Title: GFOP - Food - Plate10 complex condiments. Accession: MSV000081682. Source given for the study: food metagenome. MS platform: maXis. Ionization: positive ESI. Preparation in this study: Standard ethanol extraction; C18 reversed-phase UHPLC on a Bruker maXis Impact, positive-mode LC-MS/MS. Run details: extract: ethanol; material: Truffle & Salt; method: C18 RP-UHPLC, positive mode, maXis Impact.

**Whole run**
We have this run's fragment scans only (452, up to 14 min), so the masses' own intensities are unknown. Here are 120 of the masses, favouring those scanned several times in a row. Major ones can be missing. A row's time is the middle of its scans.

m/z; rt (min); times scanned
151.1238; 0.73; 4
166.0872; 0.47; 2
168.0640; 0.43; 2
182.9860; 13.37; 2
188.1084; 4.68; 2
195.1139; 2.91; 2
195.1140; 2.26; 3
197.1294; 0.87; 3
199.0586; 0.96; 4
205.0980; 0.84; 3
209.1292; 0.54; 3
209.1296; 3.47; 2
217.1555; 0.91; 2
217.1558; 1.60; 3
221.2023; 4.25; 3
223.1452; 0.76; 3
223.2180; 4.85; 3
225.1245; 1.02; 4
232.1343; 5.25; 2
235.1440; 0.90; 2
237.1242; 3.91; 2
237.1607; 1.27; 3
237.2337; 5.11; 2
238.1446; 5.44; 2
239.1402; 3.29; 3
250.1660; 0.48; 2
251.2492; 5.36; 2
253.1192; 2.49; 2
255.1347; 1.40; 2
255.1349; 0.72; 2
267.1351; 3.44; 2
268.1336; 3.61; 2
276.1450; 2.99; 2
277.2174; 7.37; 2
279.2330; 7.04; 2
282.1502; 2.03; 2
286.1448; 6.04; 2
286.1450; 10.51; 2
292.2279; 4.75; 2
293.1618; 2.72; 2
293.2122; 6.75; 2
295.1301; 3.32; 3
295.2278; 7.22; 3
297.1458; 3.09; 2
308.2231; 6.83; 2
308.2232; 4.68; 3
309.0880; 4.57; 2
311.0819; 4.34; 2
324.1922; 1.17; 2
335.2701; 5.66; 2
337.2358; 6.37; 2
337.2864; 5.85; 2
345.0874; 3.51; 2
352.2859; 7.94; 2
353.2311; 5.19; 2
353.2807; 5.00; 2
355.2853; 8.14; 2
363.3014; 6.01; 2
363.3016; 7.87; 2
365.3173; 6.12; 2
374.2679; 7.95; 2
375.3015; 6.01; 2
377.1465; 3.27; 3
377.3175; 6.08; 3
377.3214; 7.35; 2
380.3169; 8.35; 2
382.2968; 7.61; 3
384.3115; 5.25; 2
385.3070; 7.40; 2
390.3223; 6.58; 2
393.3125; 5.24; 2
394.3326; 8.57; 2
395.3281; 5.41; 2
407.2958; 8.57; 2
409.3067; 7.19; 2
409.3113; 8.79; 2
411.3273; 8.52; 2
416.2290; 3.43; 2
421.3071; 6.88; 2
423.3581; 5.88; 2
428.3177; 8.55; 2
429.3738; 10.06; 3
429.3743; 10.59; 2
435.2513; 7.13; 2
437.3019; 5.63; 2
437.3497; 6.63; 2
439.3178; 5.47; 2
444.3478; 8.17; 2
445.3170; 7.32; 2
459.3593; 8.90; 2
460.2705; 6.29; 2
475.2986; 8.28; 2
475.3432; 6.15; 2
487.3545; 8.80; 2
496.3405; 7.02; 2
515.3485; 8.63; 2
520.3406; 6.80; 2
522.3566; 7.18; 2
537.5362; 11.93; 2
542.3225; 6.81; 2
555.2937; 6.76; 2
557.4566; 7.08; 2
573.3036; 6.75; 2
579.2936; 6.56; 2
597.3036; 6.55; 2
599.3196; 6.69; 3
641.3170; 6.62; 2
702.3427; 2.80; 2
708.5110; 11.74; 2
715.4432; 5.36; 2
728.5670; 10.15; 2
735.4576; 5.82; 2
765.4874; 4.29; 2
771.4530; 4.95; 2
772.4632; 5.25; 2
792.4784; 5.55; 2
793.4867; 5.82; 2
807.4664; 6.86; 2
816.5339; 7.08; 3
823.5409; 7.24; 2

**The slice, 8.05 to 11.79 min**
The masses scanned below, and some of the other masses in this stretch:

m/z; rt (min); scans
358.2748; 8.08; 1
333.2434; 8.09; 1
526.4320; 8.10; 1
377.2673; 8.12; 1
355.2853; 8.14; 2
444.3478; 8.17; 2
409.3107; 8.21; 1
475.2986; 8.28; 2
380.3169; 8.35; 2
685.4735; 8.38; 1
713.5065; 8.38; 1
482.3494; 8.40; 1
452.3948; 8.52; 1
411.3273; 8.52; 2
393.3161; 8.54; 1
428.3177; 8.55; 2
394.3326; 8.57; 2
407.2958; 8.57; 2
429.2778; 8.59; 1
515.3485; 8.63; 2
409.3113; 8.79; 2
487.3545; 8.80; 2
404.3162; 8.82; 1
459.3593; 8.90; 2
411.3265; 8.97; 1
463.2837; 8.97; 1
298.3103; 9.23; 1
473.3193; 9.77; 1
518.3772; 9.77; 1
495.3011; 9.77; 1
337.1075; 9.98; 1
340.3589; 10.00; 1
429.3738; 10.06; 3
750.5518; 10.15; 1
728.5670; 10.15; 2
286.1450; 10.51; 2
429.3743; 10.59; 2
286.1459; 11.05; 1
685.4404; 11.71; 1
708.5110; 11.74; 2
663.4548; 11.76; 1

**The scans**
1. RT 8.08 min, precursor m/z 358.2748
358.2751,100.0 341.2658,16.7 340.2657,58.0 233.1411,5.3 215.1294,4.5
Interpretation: Ion formula C23H36NO2+; adduct and structure open.
Fragment ions: 340.2657 = C23H34NO+ (H2O lost) | 358.2751 = C23H36NO2+ (precursor)
Possible structures for C23H35NO2 [M+H]+ (probability): 2-(12-hydroxy-12-methyltridecyl)-1H-quinolin-4-one, CC(C)(O)CCCCCCCCCCCc1cc(=O)c2ccccc2[nH]1 (0.11) | not listed (0.89)

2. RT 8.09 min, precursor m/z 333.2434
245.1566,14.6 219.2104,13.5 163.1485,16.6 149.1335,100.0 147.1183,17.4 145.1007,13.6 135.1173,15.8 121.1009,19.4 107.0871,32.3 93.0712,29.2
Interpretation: Ion formula C21H33O3+; adduct and structure open.
Fragment ions: 93.0712 = C7H9+ | 107.0871 = C8H11+ | 121.1009 = C9H13+ | 135.1173 = C10H15+ | 147.1183 = C11H15+ | 149.1335 = C11H17+ | 163.1485 = C12H19+ | 245.1566 = C16H21O2+ (C5H12O lost)
Possible structures for C21H32O3 [M+H]+ (probability): Demethylincisterol A3, CC(C)C(C)C=CC(C)C1CCC2C3=CC(=O)OC3(O)CCC21C (0.32) | Fusariumin C, CCC(C)C(C)C=CC(C)C1CCC2=C(C(=O)O)C(=O)CCC21C (0.05) | not listed (0.63)

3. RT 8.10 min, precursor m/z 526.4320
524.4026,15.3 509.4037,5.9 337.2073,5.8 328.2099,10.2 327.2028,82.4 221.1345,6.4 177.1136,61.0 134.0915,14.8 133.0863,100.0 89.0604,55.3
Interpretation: Likely formula C27H56O8 ([M+NH4]+, ion C27H60NO8+). Class: Organooxygen compounds.
Fragment ions: 327.2028 = C14H31O8+
Possible structures for C27H56O8 [M+NH4]+ (probability): CCCCCCCCCCCCCOCCOCCOCCOCCOCCOCCOCCO (0.19) | CCCCCCCCCCCC(C)OCCOCCOCCOCCOCCOCCOCCO (in silico) (0.10) | not listed (0.71)

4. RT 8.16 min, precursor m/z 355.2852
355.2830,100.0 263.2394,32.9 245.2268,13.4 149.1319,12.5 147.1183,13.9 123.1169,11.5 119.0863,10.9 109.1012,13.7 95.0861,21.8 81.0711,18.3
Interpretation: Lipid MG 18:2 (C21H38O4, [M+H]+), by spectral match. Double-bond position and branching are not determined. Class: monoacylglycerol.
Fragment ions: 81.0711 = C6H9+ | 95.0861 = C7H11+ | 109.1012 = C8H13+ | 119.0863 = C9H11+ | 123.1169 = C9H15+ | 147.1183 = C11H15+ | 245.2268 = C18H29+ | 263.2394 = C18H31O+ (C3H8O3 lost) | 355.2830 = C21H39O4+ (precursor)

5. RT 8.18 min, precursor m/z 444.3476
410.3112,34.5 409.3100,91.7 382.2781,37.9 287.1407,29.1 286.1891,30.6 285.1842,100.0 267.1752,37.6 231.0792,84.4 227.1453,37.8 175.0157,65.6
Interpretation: Mass differences fit H2O + NH3 to 409.3100.

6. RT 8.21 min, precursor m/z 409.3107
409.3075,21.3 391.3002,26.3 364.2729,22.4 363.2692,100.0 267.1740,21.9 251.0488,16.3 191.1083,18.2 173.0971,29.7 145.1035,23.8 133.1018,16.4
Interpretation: Tentative formulas, best first: C20H45N2O4S+, score 0.12. Mass differences fit H2O to 391.3002, C2H6O to 363.2692. Low-mass fragments fit 133.1018 C10H13+.

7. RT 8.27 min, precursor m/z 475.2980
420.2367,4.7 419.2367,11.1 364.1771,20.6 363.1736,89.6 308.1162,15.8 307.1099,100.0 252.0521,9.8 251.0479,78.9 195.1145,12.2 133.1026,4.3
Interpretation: Likely formula C28H43O4P ([M+H]+, ion C28H44O4P+). Class: Organic phosphoric acids and derivatives.
Fragment ions: 133.1026 = C10H13+ | 251.0479 = C12H12O4P+ | 307.1099 = C16H20O4P+ | 363.1736 = C20H28O4P+ | 419.2367 = C24H36O4P+ (C4H8 lost)

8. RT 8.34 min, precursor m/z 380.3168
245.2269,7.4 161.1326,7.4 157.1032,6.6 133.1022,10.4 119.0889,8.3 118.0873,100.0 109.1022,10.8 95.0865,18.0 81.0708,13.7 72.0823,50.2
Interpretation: Likely formula C23H41NO3 ([M+H]+, ion C23H42NO3+). Class: Carboxylic acids and derivatives.
Fragment ions: 72.0823 = C4H10N+ | 81.0708 = C6H9+ | 95.0865 = C7H11+ | 109.1022 = C8H13+ | 118.0873 = C5H12NO2+ | 133.1022 = C10H13+ | 157.1032 = C12H13+ | 161.1326 = C12H17+ | 245.2269 = C18H29+

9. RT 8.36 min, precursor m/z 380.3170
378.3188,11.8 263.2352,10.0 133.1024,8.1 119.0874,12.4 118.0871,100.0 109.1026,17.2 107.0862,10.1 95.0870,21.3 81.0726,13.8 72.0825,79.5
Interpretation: FA 18:2 amide of norvaline, C23H41NO3, [M+H]+ (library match). (N-acyl amide).
Fragment ions: 95.0870 = C7H11+ | 107.0862 = C8H11+ | 109.1026 = C8H13+ | 118.0871 = C5H12NO2+ | 119.0874 = C9H11+ | 133.1024 = C10H13+

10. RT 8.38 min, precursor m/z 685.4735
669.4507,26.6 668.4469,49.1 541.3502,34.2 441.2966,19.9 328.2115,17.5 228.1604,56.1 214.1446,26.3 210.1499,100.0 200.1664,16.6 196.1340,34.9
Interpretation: Likely formula C35H61N3O9 ([M+NH4]+, ion C35H65N4O9+). Class: Peptidomimetics.
Fragment ions: 196.1340 = C11H18NO2+ | 200.1664 = C11H22NO2+ | 210.1499 = C12H20NO2+ | 214.1446 = C11H20NO3+ | 228.1604 = C12H22NO3+ | 328.2115 = C12H30N3O7+ | 541.3502 = C28H49N2O8+ | 669.4507 = C34H61N4O9+ (CH4 lost)
Possible structures for C35H61N3O9 [M+NH4]+ (probability): Enniatin A1, CCC(C)C1C(=O)OC(C(C)C)C(=O)N(C)C(C(C)CC)C(=O)OC(C(C)C)C(=O)N(C)C(C(C)C)C(=O)OC(C(C)C)C(=O)N1C (0.10) | CCC(C)C1C(=O)OC(C(C)C)C(=O)N(C)C(CC(C)C)C(=O)OC(C(C)C)C(=O)N(C)C(C(C)C)C(=O)OC(C(C)C)C(=O)N1C (0.03) | not listed (0.87)

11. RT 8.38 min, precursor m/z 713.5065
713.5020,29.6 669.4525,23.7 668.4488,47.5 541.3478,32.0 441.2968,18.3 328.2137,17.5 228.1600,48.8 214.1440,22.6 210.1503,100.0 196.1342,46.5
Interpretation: Mass differences fit C2H7N to 668.4488.

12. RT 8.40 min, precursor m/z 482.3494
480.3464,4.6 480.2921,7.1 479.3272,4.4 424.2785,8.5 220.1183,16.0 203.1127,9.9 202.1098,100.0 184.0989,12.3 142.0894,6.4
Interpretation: Likely formula C27H47NO6 ([M+H]+, ion C27H48NO6+).
Fragment ions: 184.0989 = C9H14NO3+ | 202.1098 = C9H16NO4+ | 220.1183 = C9H18NO5+

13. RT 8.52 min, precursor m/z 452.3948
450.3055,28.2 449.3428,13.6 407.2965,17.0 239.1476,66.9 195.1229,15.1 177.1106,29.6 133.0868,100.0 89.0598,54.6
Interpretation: Tentative composition C24H54NO6+. The call may need more than this one scan.
Fragment ions: 195.1229 = C8H19O5+
Possible structures for C24H50O6 [M+NH4]+ (probability): CCCCCCCCCCCCCCOCCOCCOCCOCCOCCO (0.34) | not listed (0.66)

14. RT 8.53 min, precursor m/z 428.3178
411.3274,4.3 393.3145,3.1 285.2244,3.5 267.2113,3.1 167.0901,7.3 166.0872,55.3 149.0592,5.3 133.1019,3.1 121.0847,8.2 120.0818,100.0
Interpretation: C27H41NO3, seen as [M+H]+: FA 18:2 amide of phenylalanine. Class: N-acyl amide.
Fragment ions: 120.0818 = C8H10N+ | 133.1019 = C10H13+ | 166.0872 = C9H12NO2+

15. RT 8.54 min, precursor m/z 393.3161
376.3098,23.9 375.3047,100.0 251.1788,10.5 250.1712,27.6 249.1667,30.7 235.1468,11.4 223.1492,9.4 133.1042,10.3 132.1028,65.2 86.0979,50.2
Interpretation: Low-mass fragments fit 86.0979 C5H12N+. Possible markers: 86.0979 (leucine or isoleucine immonium).

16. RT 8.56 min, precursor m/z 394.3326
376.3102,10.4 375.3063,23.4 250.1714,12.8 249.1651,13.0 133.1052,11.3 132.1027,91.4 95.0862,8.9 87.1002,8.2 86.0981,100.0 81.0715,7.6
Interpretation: A weak lead: FA 18:2 amide of leucine, C24H43NO3, [M+H]+.
Fragment ions: 81.0715 = C6H9+ | 86.0981 = C5H12N+ | 95.0862 = C7H11+ | 132.1027 = C6H14NO2+

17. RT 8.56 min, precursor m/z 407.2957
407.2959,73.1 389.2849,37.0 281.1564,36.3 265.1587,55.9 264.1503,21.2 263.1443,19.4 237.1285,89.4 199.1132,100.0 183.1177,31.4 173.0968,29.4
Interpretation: Ion formula C28H39O2+; adduct and structure open.
Fragment ions: 173.0968 = C12H13O+ | 183.1177 = C14H15+ | 199.1132 = C14H15O+ | 237.1285 = C17H17O+ | 263.1443 = C19H19O+ | 281.1564 = C19H21O2+ | 389.2849 = C28H37O+ (H2O lost) | 407.2959 = C28H39O2+ (precursor)

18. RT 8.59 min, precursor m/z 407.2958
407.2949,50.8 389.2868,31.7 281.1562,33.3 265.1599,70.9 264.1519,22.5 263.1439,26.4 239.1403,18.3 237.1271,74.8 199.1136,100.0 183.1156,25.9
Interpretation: Ion formula C28H39O2+; adduct and structure open.
Fragment ions: 199.1136 = C14H15O+ | 263.1439 = C19H19O+ | 264.1519 = C19H20O+• | 265.1599 = C19H21O+ | 281.1562 = C19H21O2+ | 389.2868 = C28H37O+ (H2O lost) | 407.2949 = C28H39O2+ (precursor)

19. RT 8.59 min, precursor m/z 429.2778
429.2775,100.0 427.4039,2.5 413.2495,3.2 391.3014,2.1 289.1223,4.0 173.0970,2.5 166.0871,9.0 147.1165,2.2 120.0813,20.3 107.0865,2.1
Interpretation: Low-mass fragments fit 120.0813 C8H10N+, 107.0865 C8H11+. Possible markers: 120.0813 (phenylalanine immonium).

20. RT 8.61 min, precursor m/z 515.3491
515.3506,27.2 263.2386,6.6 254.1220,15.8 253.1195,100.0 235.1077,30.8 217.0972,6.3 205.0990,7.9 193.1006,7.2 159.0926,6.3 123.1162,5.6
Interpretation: Tentative composition C30H47N2O5+.
Fragment ions: 159.0926 = C10H11N2+ | 205.0990 = C11H13N2O2+ | 217.0972 = C12H13N2O2+ | 253.1195 = C12H17N2O4+ | 263.2386 = C18H31O+ | 515.3506 = C30H47N2O5+ (precursor)

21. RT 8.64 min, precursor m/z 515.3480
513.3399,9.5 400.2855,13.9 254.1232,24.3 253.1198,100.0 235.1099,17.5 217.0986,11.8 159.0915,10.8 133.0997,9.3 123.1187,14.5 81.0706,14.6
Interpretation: Tentative composition C30H47N2O5+.
Fragment ions: 81.0706 = C6H9+ | 123.1187 = C9H15+ | 217.0986 = C12H13N2O2+ | 235.1099 = C12H15N2O3+ | 253.1198 = C12H17N2O4+ | 400.2855 = C25H38NO3+

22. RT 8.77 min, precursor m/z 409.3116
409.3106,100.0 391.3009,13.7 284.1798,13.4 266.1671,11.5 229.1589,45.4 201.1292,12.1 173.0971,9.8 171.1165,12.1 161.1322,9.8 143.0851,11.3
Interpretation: Tentative composition C28H41O2+.
Fragment ions: 173.0971 = C12H13O+ | 201.1292 = C14H17O+ | 229.1589 = C16H21O+ | 266.1671 = C19H22O+• | 284.1798 = C19H24O2+• | 391.3009 = C28H39O+ (H2O lost) | 409.3106 = C28H41O2+ (precursor)

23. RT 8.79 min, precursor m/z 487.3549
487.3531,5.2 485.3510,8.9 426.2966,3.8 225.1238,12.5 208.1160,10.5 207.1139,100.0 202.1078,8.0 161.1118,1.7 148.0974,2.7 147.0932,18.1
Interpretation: Tentative formulas, best first: C29H47N2O4+, score 0.43.

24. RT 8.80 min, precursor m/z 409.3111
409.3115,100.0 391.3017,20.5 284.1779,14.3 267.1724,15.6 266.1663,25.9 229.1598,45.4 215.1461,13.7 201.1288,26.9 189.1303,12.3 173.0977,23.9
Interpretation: Mass differences fit H2O to 391.3017.

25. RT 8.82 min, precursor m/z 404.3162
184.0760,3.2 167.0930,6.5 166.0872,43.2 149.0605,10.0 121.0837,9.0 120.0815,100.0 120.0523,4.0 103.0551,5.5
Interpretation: [M+H]+ of Phe-C16:0 (C25H41NO3); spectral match. CCCCCCCCCCCCCCCC(=O)NC(Cc1ccccc1)C(=O)O Could also be FA 16:0 amide of phenylalanine.
Fragment ions: 103.0551 = C8H7+ | 120.0815 = C8H10N+ | 149.0605 = C9H9O2+ | 166.0872 = C9H12NO2+

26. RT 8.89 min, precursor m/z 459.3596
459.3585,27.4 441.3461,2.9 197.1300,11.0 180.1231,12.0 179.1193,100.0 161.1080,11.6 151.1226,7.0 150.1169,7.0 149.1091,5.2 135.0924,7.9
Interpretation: Level 4: C28H46N2O3 | [M+H]+.
Fragment ions: 135.0924 = C8H11N2+ | 149.1091 = C9H13N2+ | 161.1080 = C10H13N2+ | 179.1193 = C10H15N2O+ | 197.1300 = C10H17N2O2+ | 459.3585 = C28H47N2O3+ (precursor)

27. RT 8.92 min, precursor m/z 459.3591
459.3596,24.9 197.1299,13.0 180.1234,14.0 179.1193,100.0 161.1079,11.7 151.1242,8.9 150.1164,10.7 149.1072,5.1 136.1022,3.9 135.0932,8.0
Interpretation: Low-mass fragments fit 161.1079 C10H13N2+, 151.1242 C9H15N2+.

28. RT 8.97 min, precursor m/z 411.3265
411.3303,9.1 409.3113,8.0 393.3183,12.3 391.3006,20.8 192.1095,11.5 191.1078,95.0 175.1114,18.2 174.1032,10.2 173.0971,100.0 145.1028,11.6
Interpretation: Ion formula C28H43O2+; adduct and structure open. Class: Steroids and steroid derivatives.
Fragment ions: 145.1028 = C11H13+ | 173.0971 = C12H13O+ | 191.1078 = C12H15O2+ | 393.3183 = C28H41O+ (H2O lost) | 411.3303 = C28H43O2+ (precursor)

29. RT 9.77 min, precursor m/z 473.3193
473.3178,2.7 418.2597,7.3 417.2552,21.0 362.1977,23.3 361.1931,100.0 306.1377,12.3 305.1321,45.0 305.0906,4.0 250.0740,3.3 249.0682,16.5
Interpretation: Likely formula C29H45O3P ([M+H]+, ion C29H46O3P+). Class: Benzene and substituted derivatives.
Fragment ions: 249.0682 = C13H14O3P+ | 305.1321 = C17H22O3P+ | 361.1931 = C21H30O3P+ | 473.3178 = C29H46O3P+ (precursor)
Possible structures for C29H45O3P [M+H]+ (probability): CC(C)(C)c1ccc(OP(C)(=O)Oc2ccc(C(C)(C)C)cc2C(C)(C)C)c(C(C)(C)C)c1 (0.25) | bis(2,4-ditert-butylphenyl) methyl phosphite, COP(Oc1ccc(C(C)(C)C)cc1C(C)(C)C)Oc1ccc(C(C)(C)C)cc1C(C)(C)C (0.14) | Cc1cc(C(C)(C)C)c(OP(O)Oc2ccc(C(C)(C)C)cc2C(C)(C)C)c(C(C)(C)C)c1 (0.11) | not listed (0.50)

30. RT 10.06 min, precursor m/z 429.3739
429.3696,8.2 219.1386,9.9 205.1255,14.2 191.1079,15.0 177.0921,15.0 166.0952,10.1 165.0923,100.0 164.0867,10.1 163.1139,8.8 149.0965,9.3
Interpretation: Ion formula C29H49O2+; adduct and structure open. Class: Prenol lipids.
Fragment ions: 149.0965 = C10H13O+ | 163.1139 = C11H15O+ | 165.0923 = C10H13O2+ | 177.0921 = C11H13O2+ | 191.1079 = C12H15O2+ | 219.1386 = C14H19O2+
Possible structures for C29H48O2 [M+H]+ (probability): Cc1c(C)c2c(c(C)c1O)CCC(C)(C=CCC(C)CCCC(C)CCCC(C)C)O2 (0.26) | not listed (0.74)

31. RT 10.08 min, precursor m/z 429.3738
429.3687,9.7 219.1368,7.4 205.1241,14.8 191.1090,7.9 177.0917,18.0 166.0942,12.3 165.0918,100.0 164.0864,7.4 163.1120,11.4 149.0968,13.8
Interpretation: Ion formula C29H49O2+; adduct and structure open. Class: Prenol lipids.
Fragment ions: 149.0968 = C10H13O+ | 163.1120 = C11H15O+ | 165.0918 = C10H13O2+ | 177.0917 = C11H13O2+ | 191.1090 = C12H15O2+ | 205.1241 = C13H17O2+
Possible structures for C29H48O2 [M+H]+ (probability): Cc1c(C)c2c(c(C)c1O)CCC(C)(C=CCC(C)CCCC(C)CCCC(C)C)O2 (0.26) | not listed (0.74)

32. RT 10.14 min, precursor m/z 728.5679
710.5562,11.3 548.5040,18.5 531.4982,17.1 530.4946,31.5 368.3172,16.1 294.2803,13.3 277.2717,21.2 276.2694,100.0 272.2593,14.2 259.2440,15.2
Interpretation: Lipid HexCer 35:2;O3 (C41H77NO9, [M+H]+); chains and positions are not fixed.
Fragment ions: 259.2440 = C19H31+ | 272.2593 = C16H34NO2+ | 276.2694 = C19H34N+ | 294.2803 = C19H36NO+ | 368.3172 = C22H42NO3+ | 530.4946 = C35H64NO2+ | 531.4982 = C39H63+ | 548.5040 = C35H66NO3+

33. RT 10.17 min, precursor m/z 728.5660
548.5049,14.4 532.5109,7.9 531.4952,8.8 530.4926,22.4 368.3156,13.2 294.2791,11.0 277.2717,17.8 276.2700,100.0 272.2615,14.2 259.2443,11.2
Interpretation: Lipid HexCer 35:2;O3 (C41H77NO9, [M+H]+); chains and positions are not fixed.
Fragment ions: 259.2443 = C19H31+ | 272.2615 = C16H34NO2+ | 276.2700 = C19H34N+ | 532.5109 = C35H66NO2+ | 548.5049 = C35H66NO3+

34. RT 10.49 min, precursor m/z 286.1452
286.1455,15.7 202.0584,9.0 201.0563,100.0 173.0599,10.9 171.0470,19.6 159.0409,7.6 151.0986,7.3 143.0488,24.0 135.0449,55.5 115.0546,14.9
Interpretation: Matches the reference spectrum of Piperine. Formula C17H19NO3, ion [M+H]+, structure O=C(C=CC=Cc1ccc2c(c1)OCO2)N1CCCCC1. (Alkaloids and derivatives).
Fragment ions: 115.0546 = C9H7+ | 135.0449 = C8H7O2+ | 173.0599 = C11H9O2+ | 201.0563 = C12H9O3+ (C5H11N lost) | 286.1455 = C17H20NO3+ (precursor)

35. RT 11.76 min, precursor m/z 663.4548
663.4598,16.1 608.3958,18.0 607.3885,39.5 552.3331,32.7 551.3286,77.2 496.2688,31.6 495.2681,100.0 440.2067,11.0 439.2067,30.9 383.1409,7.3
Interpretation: Tris(2,4-di-tert-butylphenyl)phosphate, C42H63O4P, [M+H]+, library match (level 2). SMILES CC(C)(C)c1ccc(OP(=O)(Oc2ccc(C(C)(C)C)cc2C(C)(C)C)Oc2ccc(C(C)(C)C)cc2C(C)(C)C)c(C(C)(C)C)c1. Class: Organic phosphoric acids and derivatives.
Fragment ions: 383.1409 = C22H24O4P+ | 439.2067 = C26H32O4P+ | 495.2681 = C30H40O4P+ | 551.3286 = C34H48O4P+ | 663.4598 = C42H64O4P+ (precursor)

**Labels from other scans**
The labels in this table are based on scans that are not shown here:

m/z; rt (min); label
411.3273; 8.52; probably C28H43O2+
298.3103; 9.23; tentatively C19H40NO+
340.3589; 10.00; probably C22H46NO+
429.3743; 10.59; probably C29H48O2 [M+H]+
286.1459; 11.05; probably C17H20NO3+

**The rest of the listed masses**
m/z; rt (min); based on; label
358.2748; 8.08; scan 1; C23H36NO2+
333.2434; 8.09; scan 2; C21H33O3+
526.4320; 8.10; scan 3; probably C27H56O8 [M+NH4]+
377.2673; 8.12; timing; probably [M+Na]+ of the molecule that gives 355.2853 (putatively MG 18:2)
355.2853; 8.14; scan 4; putatively MG 18:2, C21H38O4 [M+H]+
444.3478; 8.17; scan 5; unknown
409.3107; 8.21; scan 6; unknown
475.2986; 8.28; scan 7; probably C28H43O4P [M+H]+
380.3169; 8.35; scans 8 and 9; putatively FA 18:2 amide of norvaline, C23H41NO3 [M+H]+
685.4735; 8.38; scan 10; probably C35H61N3O9 [M+NH4]+
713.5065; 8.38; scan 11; unknown
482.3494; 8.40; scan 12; probably C27H47NO6 [M+H]+
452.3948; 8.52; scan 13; tentatively C24H54NO6+
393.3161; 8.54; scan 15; unknown
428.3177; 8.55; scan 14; putatively FA 18:2 amide of phenylalanine, C27H41NO3 [M+H]+
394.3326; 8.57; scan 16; tentatively FA 18:2 amide of leucine, C24H43NO3 [M+H]+
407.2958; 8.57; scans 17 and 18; C28H39O2+
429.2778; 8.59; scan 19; unknown
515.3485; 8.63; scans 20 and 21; tentatively C30H47N2O5+
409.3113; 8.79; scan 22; tentatively C28H41O2+
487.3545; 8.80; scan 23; unknown
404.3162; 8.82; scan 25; putatively Phe-C16:0 or an isomer, C25H41NO3 [M+H]+
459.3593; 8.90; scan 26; probably C28H46N2O3 [M+H]+
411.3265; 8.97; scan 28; C28H43O2+
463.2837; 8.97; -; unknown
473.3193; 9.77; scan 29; probably C29H45O3P [M+H]+
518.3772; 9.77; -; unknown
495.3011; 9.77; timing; probably [M+Na]+ of the molecule that gives 473.3193 (C29H45O3P)
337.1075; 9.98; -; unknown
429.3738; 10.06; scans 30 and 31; C29H49O2+
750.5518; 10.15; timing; probably [M+Na]+ of the molecule that gives 728.5670 (HexCer 35:2;O3)
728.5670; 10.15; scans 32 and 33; HexCer 35:2;O3, C41H77NO9 [M+H]+
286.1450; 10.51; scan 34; putatively Piperine, C17H19NO3 [M+H]+
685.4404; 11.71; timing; probably [M+Na]+ of the molecule that gives 663.4548 (putatively Tris(2,4-di-tert-butylphenyl)phosphate), usually a lab contaminant
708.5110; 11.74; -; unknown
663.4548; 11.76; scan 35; putatively Tris(2,4-di-tert-butylphenyl)phosphate, C42H63O4P [M+H]+, usually a lab contaminant

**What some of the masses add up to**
- At 8.14 min, 2 masses probably come from one molecule, putatively MG 18:2 (C21H38O4): 355.2853 [M+H]+ and 377.2673 [M+Na]+.
- At 9.77 min, 2 masses probably come from one molecule, C29H45O3P: 473.3193 [M+H]+ and 495.3011 [M+Na]+.
- At 10.15 min, 2 masses probably come from one molecule, HexCer 35:2;O3 (C41H77NO9): 728.5670 [M+H]+ and 750.5518 [M+Na]+.
- At 11.76 min, 2 masses probably come from one molecule, putatively Tris(2,4-di-tert-butylphenyl)phosphate (C42H63O4P), usually a lab contaminant: 663.4548 [M+H]+ and 685.4404 [M+Na]+.